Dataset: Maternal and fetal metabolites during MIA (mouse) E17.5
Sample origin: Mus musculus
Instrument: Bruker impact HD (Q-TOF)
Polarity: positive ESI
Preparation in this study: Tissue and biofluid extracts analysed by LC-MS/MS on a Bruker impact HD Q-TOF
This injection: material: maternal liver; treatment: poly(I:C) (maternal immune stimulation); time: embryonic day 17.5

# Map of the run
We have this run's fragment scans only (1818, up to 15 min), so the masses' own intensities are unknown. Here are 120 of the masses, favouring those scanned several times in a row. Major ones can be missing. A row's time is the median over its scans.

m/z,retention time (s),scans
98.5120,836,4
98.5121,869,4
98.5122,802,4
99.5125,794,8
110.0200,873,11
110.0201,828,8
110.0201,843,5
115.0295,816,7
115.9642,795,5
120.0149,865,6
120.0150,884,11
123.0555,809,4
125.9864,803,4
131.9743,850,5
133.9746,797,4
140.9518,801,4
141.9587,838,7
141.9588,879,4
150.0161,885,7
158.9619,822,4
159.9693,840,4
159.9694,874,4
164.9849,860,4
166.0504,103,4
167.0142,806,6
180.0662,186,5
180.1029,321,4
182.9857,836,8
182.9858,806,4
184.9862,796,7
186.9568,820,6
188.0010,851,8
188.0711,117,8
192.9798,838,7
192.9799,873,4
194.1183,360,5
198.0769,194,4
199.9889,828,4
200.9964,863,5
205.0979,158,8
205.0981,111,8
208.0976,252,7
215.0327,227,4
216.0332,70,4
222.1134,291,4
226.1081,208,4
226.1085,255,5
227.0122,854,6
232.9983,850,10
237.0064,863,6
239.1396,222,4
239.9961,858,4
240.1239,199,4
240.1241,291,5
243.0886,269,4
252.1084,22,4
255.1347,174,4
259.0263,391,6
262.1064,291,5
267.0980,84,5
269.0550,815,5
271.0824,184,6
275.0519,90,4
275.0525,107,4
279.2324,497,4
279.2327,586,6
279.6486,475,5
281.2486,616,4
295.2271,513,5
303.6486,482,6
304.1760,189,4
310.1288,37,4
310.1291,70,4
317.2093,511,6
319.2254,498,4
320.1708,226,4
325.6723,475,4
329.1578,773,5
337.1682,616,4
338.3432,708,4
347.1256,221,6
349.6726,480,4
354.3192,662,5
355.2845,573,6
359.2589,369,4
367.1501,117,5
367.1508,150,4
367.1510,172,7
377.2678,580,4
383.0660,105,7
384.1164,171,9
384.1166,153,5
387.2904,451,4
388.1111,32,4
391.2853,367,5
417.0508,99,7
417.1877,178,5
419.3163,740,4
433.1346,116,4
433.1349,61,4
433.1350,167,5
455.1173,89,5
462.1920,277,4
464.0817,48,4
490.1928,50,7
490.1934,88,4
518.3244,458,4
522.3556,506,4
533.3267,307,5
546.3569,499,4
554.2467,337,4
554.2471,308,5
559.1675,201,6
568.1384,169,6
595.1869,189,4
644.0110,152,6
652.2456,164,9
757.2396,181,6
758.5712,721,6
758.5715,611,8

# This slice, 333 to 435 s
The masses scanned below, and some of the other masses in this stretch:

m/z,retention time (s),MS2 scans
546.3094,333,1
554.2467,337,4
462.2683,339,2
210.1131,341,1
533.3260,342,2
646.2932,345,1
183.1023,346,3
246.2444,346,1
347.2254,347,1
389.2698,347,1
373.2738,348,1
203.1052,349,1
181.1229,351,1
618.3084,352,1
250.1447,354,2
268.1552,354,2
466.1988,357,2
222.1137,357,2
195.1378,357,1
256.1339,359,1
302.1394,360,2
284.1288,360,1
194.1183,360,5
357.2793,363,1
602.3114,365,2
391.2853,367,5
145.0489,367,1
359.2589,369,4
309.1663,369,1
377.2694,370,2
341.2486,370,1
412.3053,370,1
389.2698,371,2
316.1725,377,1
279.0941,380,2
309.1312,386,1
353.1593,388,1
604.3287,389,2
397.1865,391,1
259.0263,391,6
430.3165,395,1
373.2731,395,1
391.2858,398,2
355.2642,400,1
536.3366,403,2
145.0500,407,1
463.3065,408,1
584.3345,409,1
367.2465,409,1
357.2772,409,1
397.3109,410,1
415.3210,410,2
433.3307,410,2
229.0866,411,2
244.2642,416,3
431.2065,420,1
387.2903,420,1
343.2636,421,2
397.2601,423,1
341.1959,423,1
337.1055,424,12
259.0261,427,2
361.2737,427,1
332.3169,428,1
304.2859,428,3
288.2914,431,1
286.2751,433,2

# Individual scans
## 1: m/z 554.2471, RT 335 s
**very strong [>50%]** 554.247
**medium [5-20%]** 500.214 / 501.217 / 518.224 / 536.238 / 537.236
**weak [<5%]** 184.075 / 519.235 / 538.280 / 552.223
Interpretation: Precursor loses H2O to 536.238, 2 H2O to 518.224, 3 H2O to 500.214. Candidate ion formulas, none certain: C30H34F2N3O5+ 0.17; C27H35F3N3O6+ 0.11. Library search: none.

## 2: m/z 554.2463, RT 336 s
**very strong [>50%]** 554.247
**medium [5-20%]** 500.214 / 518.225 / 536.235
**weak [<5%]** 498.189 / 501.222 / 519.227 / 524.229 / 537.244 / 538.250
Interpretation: Precursor loses H2O to 536.235, 2 H2O to 518.225, 3 H2O to 500.214. Candidate ion formulas, none certain: C27H37N3NaO8+ 0.39. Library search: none.

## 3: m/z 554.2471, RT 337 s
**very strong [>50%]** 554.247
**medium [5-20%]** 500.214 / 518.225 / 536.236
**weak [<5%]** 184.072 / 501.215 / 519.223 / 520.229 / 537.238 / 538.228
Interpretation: Precursor loses H2O to 536.236, 2 H2O to 518.225, 3 H2O to 500.214. Formula: undetermined. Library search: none.

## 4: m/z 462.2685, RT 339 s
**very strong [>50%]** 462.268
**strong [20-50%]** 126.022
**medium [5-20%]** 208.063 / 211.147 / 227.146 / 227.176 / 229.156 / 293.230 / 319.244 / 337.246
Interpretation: Best ion formula, uncertain: C26H40NO4S+. May be an in-source fragment. (p = 0.57).
Peak formulas, by exact mass:
  126.022 C2H8NO3S+
  208.063 C7H14NO4S+
  211.147 C16H19+
  227.146 C13H23OS+
  293.230 C19H33S+
  462.268 C26H40NO4S+ precursor

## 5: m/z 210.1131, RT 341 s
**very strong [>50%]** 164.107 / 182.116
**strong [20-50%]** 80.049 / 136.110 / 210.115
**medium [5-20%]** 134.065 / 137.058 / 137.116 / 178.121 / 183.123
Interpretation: Best ion formula, uncertain: C11H16NO3+. The call may need more than this one scan.

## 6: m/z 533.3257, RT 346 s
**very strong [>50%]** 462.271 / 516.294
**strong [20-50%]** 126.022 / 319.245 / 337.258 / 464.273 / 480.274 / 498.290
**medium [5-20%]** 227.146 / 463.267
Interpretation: Taurocholic acid, CC(CCC(=O)NCCS(=O)(=O)O)C1CCC2C3C(O)CC4CC(O)CCC4(C)C3CC(O)C12C or a close isomer (C26H45NO7S, [M+NH4]+). (p = 0.93). Likely class: Steroids and steroid derivatives.
Structure candidates for C26H45NO7S [M+NH4]+, most likely first:
  Taurocholic acid, CC(CCC(=O)NCCS(=O)(=O)O)C1CCC2C3C(O)CC4CC(O)CCC4(C)C3CC(O)C12C: 0.41
  CC(CCC(=O)NCCS(=O)(=O)O)C1CCC2C3(O)CCC4CC(O)CCC4(C)C3CC(O)C12C: 0.11
  CC1CC(O)CC2CC(O)C3C(CC(O)C4(C)C(C(C)CCC(=O)NCCS(=O)(=O)O)CCC34)C12: 0.04
  CC(CCC(=O)NCCS(=O)(=O)O)C1CCC2C3C(O)CC4CC(O)CCC4(C)C3(O)CCC12C: 0.03
  other: 0.41
Peak formulas, by exact mass:
  126.022 C2H8NO3S+
  227.146 C13H23OS+
  462.271 C26H40NO4S+
  463.267 C25H39N2O4S+
  498.290 C26H44NO6S+

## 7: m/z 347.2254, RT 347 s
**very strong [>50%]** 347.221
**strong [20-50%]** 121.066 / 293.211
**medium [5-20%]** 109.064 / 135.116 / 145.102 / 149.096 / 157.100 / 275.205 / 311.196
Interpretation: Low-mass fragments fit 145.102 C11H13+, 121.066 C8H9O+. Formula: undetermined. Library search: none.

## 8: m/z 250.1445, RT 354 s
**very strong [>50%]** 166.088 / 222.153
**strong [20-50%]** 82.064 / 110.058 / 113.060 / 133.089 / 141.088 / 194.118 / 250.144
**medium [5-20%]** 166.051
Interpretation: Best ion formula, uncertain: C14H20NO3+.

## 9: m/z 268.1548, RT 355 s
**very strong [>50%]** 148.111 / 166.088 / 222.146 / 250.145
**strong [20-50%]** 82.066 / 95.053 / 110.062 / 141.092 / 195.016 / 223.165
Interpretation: Likely formula C14H21NO4 ([M+H]+, ion C14H22NO4+).

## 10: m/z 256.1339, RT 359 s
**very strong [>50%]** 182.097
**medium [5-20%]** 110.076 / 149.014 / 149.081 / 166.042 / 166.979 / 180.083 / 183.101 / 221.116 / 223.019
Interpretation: Likely formula C16H17NO2 ([M+H]+, ion C16H18NO2+). (p = 0.81).
Peak formulas, by exact mass:
  182.097 C13H12N+

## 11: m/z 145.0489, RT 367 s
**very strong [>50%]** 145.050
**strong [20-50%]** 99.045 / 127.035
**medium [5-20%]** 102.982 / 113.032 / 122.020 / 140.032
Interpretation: Best ion formula, uncertain: C6H9O4+.

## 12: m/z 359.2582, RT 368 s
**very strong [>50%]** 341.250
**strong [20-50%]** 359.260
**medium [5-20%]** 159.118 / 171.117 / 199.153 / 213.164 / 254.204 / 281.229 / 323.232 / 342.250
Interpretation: Composition C23H35O3+; not identified further. (p = 1.00).
Peak formulas, by exact mass:
  159.118 C12H15+
  171.117 C13H15+
  213.164 C16H21+
  281.229 C21H29+
  341.250 C23H33O2+
  359.260 C23H35O3+ precursor

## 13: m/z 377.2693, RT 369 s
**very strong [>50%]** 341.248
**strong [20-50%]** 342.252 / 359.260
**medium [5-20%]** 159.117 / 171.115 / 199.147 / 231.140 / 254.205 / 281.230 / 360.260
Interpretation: Composition C23H37O4+; not identified further. (p = 0.99). Likely class: Steroids and steroid derivatives.
Peak formulas, by exact mass:
  159.117 C12H15+
  199.147 C15H19+
  231.140 C15H19O2+
  341.248 C23H33O2+
  359.260 C23H35O3+

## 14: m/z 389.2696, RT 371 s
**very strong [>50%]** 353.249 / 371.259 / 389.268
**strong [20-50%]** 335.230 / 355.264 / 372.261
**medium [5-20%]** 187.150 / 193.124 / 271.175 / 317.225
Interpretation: Composition C24H37O4+; not identified further. (p = 1.00). Likely class: Steroids and steroid derivatives.
Structure candidates, most likely first:
  3beta-Hydroxy-11-oxo-5beta-chol-8-en-24-oic Acid, CC(CCC(=O)O)C1CCC2C3=C(C(=O)CC21C)C1(C)CCC(O)CC1CC3 as [M+H]+: 0.04
  3,12-Diketocholanic acid, CC(CCC(=O)O)C1CCC2C3CCC4CC(=O)CCC4(C)C3CC(=O)C12C as [M+H]+: 0.04
  3beta,7alpha,12alpha-Trihydroxychol-5-en-24-oic Acid, CC(CCC(=O)O)C1CCC2C3C(O)C=C4CC(O)CCC4(C)C3CC(O)C12C as [M+H-H2O]+: 0.03
  other: 0.89
Peak formulas, by exact mass:
  187.150 C14H19+
  193.124 C12H17O2+
  317.225 C24H29+
  353.249 C24H33O2+
  371.259 C24H35O3+
  389.268 C24H37O4+ precursor

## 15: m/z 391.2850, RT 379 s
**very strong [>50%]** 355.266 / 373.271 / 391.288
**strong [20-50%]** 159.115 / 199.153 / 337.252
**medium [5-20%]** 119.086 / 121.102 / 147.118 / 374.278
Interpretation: Composition C24H39O4+; not identified further. (p = 1.00). Likely class: Steroids and steroid derivatives.
Peak formulas, by exact mass:
  119.086 C9H11+
  121.102 C9H13+
  147.118 C11H15+
  337.252 C24H33O+
  355.266 C24H35O2+
  373.271 C24H37O3+
  391.288 C24H39O4+ precursor

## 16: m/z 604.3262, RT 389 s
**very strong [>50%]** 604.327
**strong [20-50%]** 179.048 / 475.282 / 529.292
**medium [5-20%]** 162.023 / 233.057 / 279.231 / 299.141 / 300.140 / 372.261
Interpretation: Best ion formula, uncertain: C28H50N3O9S+. (p = 0.53).
Peak formulas, by exact mass:
  162.023 C5H8NO3S+
  233.057 C11H9N2O4+
  279.231 C18H31O2+
  529.292 C26H45N2O7S+
  604.327 C28H50N3O9S+ precursor

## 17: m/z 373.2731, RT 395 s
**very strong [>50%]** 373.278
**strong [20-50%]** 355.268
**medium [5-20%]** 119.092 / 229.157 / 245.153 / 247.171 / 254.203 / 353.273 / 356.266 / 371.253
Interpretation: Formula: undetermined. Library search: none.

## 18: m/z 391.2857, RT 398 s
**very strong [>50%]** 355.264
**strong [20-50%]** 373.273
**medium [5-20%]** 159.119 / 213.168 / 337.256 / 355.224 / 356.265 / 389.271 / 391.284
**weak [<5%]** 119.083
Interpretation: Likely formula C24H38O4 ([M+H]+, ion C24H39O4+). A better scan would help confirm this. (p = 0.77).
Structure candidates for C24H38O4 [M+H]+, most likely first:
  3a,7k-chenodeoxy-cholic-acid, CC(CCC(=O)O)C1CCC2C3C(=O)CC4CC(O)CCC4(C)C3CCC12C: 0.10
  CC(CCC(=O)O)C1CCC2C3CC(=O)C4CC(O)CCC4(C)C3CCC12C: 0.03
  3beta-Hydroxy-11-oxo-5beta-cholan-24-oic Acid, CC(CCC(=O)O)C1CCC2C3CCC4CC(O)CCC4(C)C3C(=O)CC12C: 0.03
  other: 0.84
Peak formulas, by exact mass:
  337.256 C24H33O+
  355.264 C24H35O2+
  373.273 C24H37O3+
  391.284 C24H39O4+ precursor

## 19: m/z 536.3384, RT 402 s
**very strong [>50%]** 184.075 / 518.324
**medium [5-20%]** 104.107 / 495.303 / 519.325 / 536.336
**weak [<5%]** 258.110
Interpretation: Likely formula C26H50NO8P ([M+H]+, ion C26H51NO8P+). (p = 0.78). Likely class: Glycerophospholipids.
Peak formulas, by exact mass:
  104.107 C5H14NO+
  258.110 C8H21NO6P+
  518.324 C26H49NO7P+
  536.336 C26H51NO8P+ precursor

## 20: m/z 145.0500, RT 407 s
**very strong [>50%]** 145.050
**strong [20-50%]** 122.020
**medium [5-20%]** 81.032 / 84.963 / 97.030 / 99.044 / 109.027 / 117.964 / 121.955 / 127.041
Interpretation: Precursor loses H2O to 127.041, CH2O2 to 99.044. Low-mass fragments fit 97.030 C5H5O2+. Formula: undetermined. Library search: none.

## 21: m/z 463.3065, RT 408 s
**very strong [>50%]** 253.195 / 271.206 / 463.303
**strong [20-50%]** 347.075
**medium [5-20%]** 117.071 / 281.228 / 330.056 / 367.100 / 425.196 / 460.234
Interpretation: Best ion formula, uncertain: C27H43O6+.

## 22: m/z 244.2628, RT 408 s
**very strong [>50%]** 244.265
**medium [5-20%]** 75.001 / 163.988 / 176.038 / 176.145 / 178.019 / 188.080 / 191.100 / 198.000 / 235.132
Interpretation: Best ion formula, uncertain: C15H34NO+. A better scan would help confirm this.

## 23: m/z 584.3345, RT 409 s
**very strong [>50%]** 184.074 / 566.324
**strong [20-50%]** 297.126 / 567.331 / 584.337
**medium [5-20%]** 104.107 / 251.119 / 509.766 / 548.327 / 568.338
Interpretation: Best ion formula, uncertain: C30H51NO8P+. (p = 0.59). Likely class: Glycerophospholipids.
Peak formulas, by exact mass:
  104.107 C5H14NO+
  184.074 C5H15NO4P+
  566.324 C30H49NO7P+
  584.337 C30H51NO8P+ precursor

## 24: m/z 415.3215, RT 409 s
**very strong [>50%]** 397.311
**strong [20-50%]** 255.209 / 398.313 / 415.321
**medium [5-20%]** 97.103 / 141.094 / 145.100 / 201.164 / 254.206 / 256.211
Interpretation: Likely formula C27H42O3 ([M+H]+, ion C27H43O3+). (p = 0.74). Likely class: Steroids and steroid derivatives.
Peak formulas, by exact mass:
  97.103 C7H13+
  145.100 C11H13+
  201.164 C15H21+
  255.209 C19H27+
  397.311 C27H41O2+
  415.321 C27H43O3+ precursor

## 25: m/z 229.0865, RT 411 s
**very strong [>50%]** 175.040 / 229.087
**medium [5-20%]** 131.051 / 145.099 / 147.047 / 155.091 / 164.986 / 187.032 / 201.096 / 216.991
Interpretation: Best ion formula, uncertain: C14H13O3+. Some main peaks are unassigned, so the spectrum may be mixed.

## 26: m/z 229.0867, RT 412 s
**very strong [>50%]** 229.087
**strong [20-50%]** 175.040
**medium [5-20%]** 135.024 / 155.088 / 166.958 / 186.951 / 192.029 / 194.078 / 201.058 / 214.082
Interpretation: Likely formula C14H12O3 ([M+H]+, ion C14H13O3+).

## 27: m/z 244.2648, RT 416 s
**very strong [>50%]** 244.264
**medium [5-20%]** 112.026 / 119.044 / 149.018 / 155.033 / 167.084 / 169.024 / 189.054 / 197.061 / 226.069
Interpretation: Best ion formula, uncertain: C15H34NO+. A better scan would help confirm this.

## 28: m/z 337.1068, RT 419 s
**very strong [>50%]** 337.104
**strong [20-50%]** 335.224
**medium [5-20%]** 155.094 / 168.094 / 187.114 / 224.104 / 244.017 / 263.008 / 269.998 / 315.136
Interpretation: Formula: undetermined. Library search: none.

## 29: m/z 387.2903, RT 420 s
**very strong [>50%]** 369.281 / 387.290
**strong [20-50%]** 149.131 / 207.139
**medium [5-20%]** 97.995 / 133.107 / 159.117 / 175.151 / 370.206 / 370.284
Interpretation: Composition C25H39O3+; not identified further. (p = 0.94).
Structure candidates for C25H38O3 [M+H]+, most likely first:
  CC1(C)CCCC2(C)C1CCC1(C)C2CC(O)C2(C)C(C=O)C(C=O)=CCC12: 0.15
  Asperunguisin D, CC(C)C1CCC2(C)C1=CCC1(C)C2CC(O)C2(C)C(=O)C3OC3(C)CCC12: 0.04
  other: 0.81
Peak formulas, by exact mass:
  159.117 C12H15+
  207.139 C13H19O2+
  369.281 C25H37O2+
  387.290 C25H39O3+ precursor

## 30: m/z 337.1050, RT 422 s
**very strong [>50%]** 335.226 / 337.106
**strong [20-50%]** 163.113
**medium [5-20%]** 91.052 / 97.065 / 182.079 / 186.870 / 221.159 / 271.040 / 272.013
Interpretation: Formula: undetermined. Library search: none.

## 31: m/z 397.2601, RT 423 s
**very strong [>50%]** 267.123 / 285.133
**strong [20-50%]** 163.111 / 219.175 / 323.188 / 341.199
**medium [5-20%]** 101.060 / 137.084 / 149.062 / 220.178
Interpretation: [M+H]+ of C22H36O6; a weak lead is CC(C)(C)c1cc(CCC(=O)OCC(CO)(CO)CO)cc(C(C)(C)C)c1O or something close to it. (p = 0.53). Likely class: Fatty Acyls.
Structure candidates for C22H36O6 [M+H]+, most likely first:
  CC(C)(C)c1cc(CCC(=O)OCC(CO)(CO)CO)cc(C(C)(C)C)c1O: 0.44
  other: 0.56
Peak formulas, by exact mass:
  101.060 C5H9O2+
  163.111 C11H15O+
  219.175 C15H23O+
  267.123 C14H19O5+
  285.133 C14H21O6+
  323.188 C18H27O5+
  341.199 C18H29O6+

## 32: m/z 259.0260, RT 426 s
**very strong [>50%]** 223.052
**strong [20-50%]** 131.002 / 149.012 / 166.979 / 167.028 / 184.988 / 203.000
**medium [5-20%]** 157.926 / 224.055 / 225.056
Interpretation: Likely metal adduct ion. (p = 0.63)

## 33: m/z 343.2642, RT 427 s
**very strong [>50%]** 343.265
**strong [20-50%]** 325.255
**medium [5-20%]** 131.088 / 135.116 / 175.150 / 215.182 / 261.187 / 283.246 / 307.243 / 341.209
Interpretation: Best ion formula, uncertain: C23H35O2+.

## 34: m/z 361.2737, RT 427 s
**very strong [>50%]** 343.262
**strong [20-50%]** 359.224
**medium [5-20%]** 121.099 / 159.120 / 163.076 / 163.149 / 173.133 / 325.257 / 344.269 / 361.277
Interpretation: Composition C23H37O3+; not identified further. (p = 0.99).
Peak formulas, by exact mass:
  163.076 C10H11O2+
  163.149 C12H19+
  173.133 C13H17+
  343.262 C23H35O2+
  361.277 C23H37O3+ precursor

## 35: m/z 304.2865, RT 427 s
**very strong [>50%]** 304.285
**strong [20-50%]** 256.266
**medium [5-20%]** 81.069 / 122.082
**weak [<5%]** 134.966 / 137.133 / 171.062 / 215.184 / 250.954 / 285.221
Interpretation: Best ion formula, uncertain: C17H38NO3+. A better scan would help confirm this.

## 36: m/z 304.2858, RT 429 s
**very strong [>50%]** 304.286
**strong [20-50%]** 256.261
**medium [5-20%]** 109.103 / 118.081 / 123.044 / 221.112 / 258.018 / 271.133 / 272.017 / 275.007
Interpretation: Best ion formula, uncertain: C17H38NO3+. A better scan would help confirm this.

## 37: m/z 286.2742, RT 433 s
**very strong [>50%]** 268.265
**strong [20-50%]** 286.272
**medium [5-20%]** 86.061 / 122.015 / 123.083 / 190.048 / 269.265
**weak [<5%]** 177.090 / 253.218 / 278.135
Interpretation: Likely formula C17H35NO2 ([M+H]+, ion C17H36NO2+). A better scan would help confirm this. (p = 0.81).
Peak formulas, by exact mass:
  86.061 C4H8NO+
  268.265 C17H34NO+
  286.272 C17H36NO2+ precursor

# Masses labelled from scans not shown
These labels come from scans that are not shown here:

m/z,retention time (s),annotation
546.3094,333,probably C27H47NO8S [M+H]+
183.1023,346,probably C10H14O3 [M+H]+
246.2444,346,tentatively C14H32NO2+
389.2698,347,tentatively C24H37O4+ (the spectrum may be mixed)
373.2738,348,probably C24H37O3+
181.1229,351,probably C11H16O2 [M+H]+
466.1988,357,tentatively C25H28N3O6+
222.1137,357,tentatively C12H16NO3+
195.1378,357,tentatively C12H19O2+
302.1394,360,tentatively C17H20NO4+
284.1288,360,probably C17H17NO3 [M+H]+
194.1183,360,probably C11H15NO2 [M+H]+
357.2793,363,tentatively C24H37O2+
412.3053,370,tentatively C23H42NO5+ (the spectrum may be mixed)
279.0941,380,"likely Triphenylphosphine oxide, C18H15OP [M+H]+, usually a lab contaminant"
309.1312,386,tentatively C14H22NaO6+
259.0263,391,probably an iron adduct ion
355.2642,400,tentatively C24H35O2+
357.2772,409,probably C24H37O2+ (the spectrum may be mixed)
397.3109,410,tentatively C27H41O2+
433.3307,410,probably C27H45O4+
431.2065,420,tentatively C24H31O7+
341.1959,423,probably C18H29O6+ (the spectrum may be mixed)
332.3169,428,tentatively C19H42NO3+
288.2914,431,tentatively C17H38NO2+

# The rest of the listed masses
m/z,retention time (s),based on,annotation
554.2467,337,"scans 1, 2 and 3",unknown
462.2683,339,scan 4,tentatively C26H40NO4S+
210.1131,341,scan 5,tentatively C11H16NO3+
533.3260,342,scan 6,"Taurocholic acid or an isomer, C26H45NO7S [M+NH4]+"
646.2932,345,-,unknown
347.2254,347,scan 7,unknown
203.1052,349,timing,probably [M+Na]+ of the molecule that gives 181.1229 (C11H16O2)
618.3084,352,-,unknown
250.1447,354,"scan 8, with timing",probably [M+H-H2O]+ of the molecule that gives 268.1552 (C14H21NO4)
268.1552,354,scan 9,probably C14H21NO4 [M+H]+
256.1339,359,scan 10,probably C16H17NO2 [M+H]+
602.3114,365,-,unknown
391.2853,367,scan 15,C24H39O4+
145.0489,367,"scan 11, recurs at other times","tentatively C6H9O4+ (perhaps background, or a peak's tail)"
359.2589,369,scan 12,C23H35O3+
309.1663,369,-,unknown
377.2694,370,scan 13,C23H37O4+
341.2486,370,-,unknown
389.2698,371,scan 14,C24H37O4+
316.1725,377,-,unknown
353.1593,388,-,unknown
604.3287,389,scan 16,tentatively C28H50N3O9S+
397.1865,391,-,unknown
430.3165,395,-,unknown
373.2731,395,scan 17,unknown
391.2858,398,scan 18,probably C24H38O4 [M+H]+
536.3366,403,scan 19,probably C26H50NO8P [M+H]+
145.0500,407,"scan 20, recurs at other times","unknown (perhaps background, or a peak's tail)"
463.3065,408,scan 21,tentatively C27H43O6+
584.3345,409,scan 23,tentatively C30H51NO8P+
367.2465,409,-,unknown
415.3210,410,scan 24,probably C27H42O3 [M+H]+
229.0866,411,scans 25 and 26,probably C14H12O3 [M+H]+
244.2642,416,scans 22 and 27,tentatively C15H34NO+
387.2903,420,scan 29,C25H39O3+
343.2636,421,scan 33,tentatively C23H35O2+
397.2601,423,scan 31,"tentatively CC(C)(C)c1cc(CCC(=O)OCC(CO)(CO)CO)cc(C(C)(C)C)c1O or an isomer, C22H36O6 [M+H]+, usually a lab contaminant"
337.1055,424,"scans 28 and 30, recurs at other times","unknown (perhaps background, or a peak's tail)"
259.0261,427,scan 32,probably a metal adduct ion
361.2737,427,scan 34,C23H37O3+
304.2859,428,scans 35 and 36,tentatively C17H38NO3+
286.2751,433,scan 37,probably C17H35NO2 [M+H]+

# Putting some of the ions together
- At 351 s, 2 masses probably come from one molecule, C11H16O2: 181.1229 [M+H]+ and 203.1052 [M+Na]+.
- At 354 s, 2 masses probably come from one molecule, C14H21NO4: 268.1552 [M+H]+ and 250.1447 [M+H-H2O]+.